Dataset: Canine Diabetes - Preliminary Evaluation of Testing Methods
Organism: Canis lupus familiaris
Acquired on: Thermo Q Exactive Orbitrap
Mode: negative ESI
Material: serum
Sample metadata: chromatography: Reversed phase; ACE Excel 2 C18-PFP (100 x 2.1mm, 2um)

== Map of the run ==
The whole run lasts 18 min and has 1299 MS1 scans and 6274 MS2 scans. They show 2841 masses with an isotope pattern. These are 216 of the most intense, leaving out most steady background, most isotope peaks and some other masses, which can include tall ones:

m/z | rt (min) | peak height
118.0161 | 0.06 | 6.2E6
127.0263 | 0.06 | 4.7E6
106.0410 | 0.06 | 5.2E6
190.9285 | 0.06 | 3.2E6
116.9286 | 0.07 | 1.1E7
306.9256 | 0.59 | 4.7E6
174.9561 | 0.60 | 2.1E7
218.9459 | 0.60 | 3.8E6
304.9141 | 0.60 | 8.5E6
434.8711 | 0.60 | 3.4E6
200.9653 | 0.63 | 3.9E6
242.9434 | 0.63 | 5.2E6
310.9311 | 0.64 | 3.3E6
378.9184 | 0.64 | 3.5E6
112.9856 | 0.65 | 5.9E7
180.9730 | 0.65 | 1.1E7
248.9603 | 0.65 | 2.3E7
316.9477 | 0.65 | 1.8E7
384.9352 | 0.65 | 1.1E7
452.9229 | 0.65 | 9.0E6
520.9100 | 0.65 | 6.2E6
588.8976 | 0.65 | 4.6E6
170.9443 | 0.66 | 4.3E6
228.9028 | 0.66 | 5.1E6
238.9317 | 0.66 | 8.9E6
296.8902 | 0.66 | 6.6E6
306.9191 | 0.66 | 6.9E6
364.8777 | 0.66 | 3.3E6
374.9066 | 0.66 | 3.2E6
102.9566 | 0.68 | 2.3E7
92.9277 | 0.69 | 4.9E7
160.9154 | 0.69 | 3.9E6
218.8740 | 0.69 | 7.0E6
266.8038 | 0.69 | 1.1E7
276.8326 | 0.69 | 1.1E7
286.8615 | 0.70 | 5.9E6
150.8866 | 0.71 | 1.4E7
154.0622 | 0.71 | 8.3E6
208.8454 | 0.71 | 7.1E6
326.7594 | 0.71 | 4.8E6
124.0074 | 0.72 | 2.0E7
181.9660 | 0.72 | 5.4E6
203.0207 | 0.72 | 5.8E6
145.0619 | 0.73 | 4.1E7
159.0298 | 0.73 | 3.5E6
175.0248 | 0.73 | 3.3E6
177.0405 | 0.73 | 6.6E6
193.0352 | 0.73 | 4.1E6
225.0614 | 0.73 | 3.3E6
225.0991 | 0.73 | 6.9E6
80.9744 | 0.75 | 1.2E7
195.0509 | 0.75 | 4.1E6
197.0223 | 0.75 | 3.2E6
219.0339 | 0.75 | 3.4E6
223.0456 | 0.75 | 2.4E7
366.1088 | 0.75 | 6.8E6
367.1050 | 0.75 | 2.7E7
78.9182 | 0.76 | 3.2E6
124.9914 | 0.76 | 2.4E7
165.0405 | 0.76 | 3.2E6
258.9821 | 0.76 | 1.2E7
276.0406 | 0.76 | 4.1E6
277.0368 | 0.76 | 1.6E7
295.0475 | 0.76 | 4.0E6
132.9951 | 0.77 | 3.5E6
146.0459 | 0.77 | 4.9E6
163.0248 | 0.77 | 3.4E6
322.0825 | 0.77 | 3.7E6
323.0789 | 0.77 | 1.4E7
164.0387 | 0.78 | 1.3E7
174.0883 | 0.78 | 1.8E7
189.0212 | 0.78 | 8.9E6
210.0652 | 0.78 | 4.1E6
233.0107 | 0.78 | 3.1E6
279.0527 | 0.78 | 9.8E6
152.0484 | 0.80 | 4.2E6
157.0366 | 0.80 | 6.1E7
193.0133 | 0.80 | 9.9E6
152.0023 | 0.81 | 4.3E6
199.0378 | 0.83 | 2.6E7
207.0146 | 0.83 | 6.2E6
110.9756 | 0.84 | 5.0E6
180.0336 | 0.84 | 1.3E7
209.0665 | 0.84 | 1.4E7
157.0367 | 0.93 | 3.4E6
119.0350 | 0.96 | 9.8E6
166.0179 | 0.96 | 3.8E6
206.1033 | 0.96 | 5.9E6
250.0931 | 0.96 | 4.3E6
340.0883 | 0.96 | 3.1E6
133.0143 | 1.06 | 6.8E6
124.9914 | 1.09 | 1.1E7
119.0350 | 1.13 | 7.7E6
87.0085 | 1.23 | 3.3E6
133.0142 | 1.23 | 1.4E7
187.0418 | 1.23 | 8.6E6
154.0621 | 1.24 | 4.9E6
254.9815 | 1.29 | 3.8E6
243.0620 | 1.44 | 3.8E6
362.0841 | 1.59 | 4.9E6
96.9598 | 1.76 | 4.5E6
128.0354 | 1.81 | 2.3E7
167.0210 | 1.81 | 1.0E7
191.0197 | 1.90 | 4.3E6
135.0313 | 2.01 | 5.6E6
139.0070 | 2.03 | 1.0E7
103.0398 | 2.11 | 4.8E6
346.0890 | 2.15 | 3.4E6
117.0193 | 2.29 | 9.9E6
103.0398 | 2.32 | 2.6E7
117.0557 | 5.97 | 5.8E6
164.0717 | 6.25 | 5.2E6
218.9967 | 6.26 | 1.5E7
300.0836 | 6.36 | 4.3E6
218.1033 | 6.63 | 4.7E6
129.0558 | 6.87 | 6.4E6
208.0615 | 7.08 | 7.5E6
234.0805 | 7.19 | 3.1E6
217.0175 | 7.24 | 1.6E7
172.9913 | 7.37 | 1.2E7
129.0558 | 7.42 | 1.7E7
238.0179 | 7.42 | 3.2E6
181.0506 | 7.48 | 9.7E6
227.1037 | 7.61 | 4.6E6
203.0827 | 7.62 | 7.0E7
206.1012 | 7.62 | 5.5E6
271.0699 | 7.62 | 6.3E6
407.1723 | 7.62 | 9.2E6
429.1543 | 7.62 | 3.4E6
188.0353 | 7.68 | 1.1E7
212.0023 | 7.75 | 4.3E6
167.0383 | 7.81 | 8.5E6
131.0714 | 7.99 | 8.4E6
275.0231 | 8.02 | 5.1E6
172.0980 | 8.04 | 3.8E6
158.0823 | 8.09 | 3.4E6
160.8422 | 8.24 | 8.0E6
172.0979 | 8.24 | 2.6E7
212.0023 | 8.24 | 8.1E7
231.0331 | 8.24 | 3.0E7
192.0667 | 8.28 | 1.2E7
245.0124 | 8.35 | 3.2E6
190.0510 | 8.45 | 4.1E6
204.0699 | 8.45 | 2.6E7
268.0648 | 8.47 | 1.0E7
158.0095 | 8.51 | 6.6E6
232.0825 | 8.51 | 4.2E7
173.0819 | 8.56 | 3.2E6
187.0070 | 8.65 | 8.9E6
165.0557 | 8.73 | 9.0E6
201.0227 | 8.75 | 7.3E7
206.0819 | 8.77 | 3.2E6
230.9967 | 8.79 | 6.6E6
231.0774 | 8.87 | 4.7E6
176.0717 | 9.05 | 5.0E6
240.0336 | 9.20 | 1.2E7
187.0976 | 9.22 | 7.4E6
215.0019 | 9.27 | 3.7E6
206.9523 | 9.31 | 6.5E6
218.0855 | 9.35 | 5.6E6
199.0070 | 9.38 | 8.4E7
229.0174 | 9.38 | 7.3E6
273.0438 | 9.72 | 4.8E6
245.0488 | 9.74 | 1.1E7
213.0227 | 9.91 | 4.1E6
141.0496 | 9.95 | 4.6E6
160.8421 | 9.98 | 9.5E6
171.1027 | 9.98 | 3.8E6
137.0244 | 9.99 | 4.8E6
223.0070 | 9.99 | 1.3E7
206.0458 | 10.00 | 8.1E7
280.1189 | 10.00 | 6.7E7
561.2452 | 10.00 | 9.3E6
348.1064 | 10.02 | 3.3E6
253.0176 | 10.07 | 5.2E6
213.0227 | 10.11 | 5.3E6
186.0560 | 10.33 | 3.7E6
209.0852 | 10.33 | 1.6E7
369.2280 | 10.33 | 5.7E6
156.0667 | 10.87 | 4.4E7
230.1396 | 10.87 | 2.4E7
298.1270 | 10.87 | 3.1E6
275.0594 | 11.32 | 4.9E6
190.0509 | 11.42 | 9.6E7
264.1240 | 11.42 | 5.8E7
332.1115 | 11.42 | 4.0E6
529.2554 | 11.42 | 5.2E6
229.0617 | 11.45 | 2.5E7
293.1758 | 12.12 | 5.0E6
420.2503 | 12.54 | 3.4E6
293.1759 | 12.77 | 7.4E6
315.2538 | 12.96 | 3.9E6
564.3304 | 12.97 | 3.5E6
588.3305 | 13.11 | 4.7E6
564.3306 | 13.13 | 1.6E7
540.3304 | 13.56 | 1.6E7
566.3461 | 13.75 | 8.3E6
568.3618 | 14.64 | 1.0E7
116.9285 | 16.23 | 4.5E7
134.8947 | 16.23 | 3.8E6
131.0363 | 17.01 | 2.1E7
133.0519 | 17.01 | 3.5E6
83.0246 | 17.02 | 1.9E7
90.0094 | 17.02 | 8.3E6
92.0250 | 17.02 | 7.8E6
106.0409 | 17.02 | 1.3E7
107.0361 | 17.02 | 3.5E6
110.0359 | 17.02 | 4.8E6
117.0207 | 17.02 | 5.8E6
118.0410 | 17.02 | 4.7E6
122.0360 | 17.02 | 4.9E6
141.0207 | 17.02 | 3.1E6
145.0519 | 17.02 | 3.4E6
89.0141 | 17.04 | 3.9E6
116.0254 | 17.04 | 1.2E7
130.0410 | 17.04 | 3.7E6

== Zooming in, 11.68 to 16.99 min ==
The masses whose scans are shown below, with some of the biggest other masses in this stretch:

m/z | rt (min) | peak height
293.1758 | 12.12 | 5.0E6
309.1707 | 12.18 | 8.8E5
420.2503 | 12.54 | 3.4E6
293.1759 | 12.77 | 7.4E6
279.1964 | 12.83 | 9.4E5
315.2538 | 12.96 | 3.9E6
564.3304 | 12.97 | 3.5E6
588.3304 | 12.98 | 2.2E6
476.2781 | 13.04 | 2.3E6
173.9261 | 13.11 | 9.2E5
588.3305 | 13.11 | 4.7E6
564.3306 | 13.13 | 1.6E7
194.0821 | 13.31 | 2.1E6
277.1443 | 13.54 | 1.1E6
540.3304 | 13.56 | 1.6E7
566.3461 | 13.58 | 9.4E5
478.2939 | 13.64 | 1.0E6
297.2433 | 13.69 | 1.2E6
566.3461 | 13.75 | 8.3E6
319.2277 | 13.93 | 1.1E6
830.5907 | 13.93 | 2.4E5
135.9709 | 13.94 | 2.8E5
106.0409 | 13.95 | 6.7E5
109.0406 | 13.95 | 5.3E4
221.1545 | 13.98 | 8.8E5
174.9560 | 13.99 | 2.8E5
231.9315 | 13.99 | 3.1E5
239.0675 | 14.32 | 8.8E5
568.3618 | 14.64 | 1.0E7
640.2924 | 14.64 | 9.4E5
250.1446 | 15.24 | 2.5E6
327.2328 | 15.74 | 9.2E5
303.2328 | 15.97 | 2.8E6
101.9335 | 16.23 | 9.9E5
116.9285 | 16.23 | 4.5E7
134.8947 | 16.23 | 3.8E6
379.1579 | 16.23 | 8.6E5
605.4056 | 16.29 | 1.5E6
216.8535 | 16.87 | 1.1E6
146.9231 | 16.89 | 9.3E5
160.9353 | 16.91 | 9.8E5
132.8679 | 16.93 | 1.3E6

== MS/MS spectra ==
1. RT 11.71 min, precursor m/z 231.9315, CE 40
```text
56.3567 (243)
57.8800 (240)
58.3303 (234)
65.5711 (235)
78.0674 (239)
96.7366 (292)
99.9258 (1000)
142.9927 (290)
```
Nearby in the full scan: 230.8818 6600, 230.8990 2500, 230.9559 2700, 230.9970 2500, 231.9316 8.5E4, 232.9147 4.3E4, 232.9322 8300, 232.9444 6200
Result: Likely inorganic or metal-containing ion. This scan alone may not settle the call.

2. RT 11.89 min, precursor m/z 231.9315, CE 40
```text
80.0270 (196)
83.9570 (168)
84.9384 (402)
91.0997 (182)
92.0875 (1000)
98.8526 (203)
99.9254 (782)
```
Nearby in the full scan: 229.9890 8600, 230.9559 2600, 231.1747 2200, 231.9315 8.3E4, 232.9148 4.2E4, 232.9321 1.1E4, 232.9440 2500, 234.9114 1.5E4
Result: Likely inorganic or metal-containing ion.

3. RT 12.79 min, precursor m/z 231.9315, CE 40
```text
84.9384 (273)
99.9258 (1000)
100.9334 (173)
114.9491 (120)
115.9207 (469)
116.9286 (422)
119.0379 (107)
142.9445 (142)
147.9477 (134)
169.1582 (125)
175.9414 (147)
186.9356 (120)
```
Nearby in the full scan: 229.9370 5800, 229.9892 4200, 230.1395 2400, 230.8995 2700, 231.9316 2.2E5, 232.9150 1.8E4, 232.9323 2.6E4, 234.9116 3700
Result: Likely inorganic or metal-containing ion.

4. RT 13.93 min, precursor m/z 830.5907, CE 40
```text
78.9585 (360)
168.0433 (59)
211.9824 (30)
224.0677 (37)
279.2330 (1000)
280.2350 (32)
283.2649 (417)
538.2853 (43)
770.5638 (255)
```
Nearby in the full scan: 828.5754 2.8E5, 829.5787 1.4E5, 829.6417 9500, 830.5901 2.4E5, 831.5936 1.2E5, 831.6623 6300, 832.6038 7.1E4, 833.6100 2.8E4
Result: C45H85NO10P-; most likely C44H84NO8P as [M+HCOO]-. No structure assigned. Class: Glycerophospholipids.
Peak assignments:
283.2649: C18H35O2-
279.2330: C18H31O2-
168.0433: C4H11NO4P-
78.9585: O3P-

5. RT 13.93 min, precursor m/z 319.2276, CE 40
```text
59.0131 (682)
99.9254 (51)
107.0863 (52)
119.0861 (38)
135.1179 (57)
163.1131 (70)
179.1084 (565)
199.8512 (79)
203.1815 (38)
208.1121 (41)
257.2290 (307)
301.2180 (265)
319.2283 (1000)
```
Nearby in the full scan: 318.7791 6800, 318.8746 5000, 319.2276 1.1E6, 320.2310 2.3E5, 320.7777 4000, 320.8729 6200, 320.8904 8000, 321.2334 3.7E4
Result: [M-H]- of FA 20:4;O, C20H32O3; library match, given at the level the spectrum supports. Belongs to fatty acid.
Peak assignments:
319.2283: precursor
301.2180: C20H29O2-
203.1815: C15H23-
179.1084: C11H15O2-
163.1131: C11H15O-
135.1179: C10H15-
107.0863: C8H11-
59.0131: C2H3O2-

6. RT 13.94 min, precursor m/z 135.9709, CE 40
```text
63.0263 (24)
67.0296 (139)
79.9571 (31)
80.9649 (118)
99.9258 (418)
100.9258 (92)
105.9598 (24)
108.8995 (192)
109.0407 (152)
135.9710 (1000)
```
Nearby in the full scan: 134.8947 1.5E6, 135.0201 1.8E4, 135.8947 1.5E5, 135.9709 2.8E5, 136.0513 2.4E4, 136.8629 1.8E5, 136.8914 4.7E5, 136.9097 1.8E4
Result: C2H2NO4S-; most likely C2H3NO4S as [M-H]-. No structure assigned.

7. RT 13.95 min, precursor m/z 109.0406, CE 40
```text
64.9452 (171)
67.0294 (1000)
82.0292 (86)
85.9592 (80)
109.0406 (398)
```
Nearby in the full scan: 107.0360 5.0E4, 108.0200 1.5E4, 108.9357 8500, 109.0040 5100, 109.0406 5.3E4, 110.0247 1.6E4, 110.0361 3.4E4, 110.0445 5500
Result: C5H5N2O-; most likely C5H6N2O as [M-H]-. No structure assigned.
Candidates for C5H6N2O [M-H]-, with the chance of each:
1-(1H-pyrazol-4-yl)ethanone, CC(=O)c1cn[nH]c1 (0.08)
N-(1-cyanoethenyl)acetamide, C=C(C#N)NC(C)=O (0.05)
none of these (0.87)
Peak assignments:
109.0406: precursor
82.0292: C4H4NO-
67.0294: C3H3N2-

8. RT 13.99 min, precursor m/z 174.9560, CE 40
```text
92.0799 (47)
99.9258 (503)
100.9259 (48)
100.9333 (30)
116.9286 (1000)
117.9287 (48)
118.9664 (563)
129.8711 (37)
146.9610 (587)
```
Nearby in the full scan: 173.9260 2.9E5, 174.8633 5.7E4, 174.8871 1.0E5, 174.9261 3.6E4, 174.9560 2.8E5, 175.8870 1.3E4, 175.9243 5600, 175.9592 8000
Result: Likely inorganic or metal-containing ion.

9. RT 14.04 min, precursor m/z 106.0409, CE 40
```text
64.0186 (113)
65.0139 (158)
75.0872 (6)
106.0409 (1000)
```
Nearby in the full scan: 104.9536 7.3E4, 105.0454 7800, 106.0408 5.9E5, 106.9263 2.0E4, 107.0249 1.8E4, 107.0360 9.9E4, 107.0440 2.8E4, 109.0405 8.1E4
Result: C5H4N3-; most likely C5H5N3 as [M-H]-. No structure assigned. This scan alone may not settle the call.
Peak assignments:
106.0409: precursor
65.0139: C3HN2-
64.0186: C4H2N-

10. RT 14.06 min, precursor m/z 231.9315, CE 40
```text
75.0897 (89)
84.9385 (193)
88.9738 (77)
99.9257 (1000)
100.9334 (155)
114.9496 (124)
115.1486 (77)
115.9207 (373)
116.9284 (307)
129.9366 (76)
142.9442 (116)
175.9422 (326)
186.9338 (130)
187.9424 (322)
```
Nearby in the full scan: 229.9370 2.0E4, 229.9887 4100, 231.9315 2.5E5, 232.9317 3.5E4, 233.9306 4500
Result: Likely inorganic or metal-containing ion.

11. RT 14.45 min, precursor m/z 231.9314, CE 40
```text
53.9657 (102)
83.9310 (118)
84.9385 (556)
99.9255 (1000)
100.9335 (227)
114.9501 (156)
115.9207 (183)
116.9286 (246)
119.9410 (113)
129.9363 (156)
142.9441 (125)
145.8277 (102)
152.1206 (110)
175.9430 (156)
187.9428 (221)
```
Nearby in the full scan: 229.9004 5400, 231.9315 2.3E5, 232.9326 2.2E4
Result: Likely inorganic or metal-containing ion.

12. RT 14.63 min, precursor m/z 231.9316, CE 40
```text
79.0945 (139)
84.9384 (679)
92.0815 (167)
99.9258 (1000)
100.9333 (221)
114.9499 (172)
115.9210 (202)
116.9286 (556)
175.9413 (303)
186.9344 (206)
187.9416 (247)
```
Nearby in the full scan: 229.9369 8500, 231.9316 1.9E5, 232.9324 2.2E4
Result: Likely inorganic or metal-containing ion.

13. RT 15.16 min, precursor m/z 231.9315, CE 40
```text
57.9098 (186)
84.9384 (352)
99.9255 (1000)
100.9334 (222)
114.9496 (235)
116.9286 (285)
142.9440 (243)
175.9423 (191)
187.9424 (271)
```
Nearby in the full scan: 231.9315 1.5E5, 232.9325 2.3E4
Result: Likely inorganic or metal-containing ion.

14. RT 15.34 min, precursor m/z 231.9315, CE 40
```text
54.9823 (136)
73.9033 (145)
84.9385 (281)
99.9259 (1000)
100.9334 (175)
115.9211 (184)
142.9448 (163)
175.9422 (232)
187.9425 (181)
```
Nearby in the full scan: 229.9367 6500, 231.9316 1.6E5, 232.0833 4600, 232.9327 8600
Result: Likely inorganic or metal-containing ion.

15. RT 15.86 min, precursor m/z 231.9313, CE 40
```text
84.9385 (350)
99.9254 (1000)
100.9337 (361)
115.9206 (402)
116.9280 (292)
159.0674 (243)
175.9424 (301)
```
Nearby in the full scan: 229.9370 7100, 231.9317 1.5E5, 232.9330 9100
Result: Likely inorganic or metal-containing ion.

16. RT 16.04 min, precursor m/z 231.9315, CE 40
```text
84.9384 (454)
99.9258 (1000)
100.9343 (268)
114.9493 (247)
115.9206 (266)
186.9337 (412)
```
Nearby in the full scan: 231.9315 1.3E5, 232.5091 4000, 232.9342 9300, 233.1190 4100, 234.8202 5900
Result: Likely inorganic or metal-containing ion.

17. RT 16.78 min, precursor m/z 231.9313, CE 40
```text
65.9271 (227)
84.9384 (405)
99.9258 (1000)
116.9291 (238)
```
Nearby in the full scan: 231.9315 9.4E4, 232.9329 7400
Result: Likely inorganic or metal-containing ion.

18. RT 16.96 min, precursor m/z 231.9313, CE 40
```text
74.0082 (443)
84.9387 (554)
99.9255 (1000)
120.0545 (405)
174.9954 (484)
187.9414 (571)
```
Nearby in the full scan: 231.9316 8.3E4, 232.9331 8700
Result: Likely inorganic or metal-containing ion. This scan alone may not settle the call.

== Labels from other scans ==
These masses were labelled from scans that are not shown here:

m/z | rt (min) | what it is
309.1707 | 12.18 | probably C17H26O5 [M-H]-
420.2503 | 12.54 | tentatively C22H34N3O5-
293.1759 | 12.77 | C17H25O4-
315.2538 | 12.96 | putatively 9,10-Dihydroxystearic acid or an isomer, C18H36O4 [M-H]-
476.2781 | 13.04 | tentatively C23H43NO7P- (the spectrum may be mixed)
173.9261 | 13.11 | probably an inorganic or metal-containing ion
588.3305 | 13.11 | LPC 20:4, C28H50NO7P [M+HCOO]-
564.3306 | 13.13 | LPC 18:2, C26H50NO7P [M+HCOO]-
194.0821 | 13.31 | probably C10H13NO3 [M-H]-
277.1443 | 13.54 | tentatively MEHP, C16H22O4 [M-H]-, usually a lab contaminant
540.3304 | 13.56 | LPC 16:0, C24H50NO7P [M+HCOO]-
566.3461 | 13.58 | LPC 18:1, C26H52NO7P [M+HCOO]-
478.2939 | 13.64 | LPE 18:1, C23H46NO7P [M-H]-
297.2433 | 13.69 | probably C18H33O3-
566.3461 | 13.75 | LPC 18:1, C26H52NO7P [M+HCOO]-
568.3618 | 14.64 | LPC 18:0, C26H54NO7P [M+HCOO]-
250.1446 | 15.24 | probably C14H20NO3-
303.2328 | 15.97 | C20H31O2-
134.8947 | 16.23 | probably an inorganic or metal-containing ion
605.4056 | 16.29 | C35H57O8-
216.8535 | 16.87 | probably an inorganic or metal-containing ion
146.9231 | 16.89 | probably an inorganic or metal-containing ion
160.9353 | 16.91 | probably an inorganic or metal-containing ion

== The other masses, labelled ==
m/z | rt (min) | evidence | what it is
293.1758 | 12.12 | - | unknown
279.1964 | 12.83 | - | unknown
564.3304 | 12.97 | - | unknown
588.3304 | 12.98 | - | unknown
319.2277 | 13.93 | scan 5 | putatively FA 20:4;O, C20H32O3 [M-H]-
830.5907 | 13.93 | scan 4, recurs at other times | probably C44H84NO8P [M+HCOO]- (perhaps background, or a peak's tail)
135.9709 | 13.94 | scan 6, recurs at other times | probably C2H3NO4S [M-H]- (perhaps background, or a peak's tail)
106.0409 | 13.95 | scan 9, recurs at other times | probably C5H5N3 [M-H]- (perhaps background, or a peak's tail)
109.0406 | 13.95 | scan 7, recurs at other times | probably C5H6N2O [M-H]- (perhaps background, or a peak's tail)
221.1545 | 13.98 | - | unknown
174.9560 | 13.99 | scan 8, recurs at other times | probably an inorganic or metal-containing ion (perhaps background, or a peak's tail)
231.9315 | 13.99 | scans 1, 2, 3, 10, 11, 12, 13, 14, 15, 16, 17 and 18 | probably an inorganic or metal-containing ion
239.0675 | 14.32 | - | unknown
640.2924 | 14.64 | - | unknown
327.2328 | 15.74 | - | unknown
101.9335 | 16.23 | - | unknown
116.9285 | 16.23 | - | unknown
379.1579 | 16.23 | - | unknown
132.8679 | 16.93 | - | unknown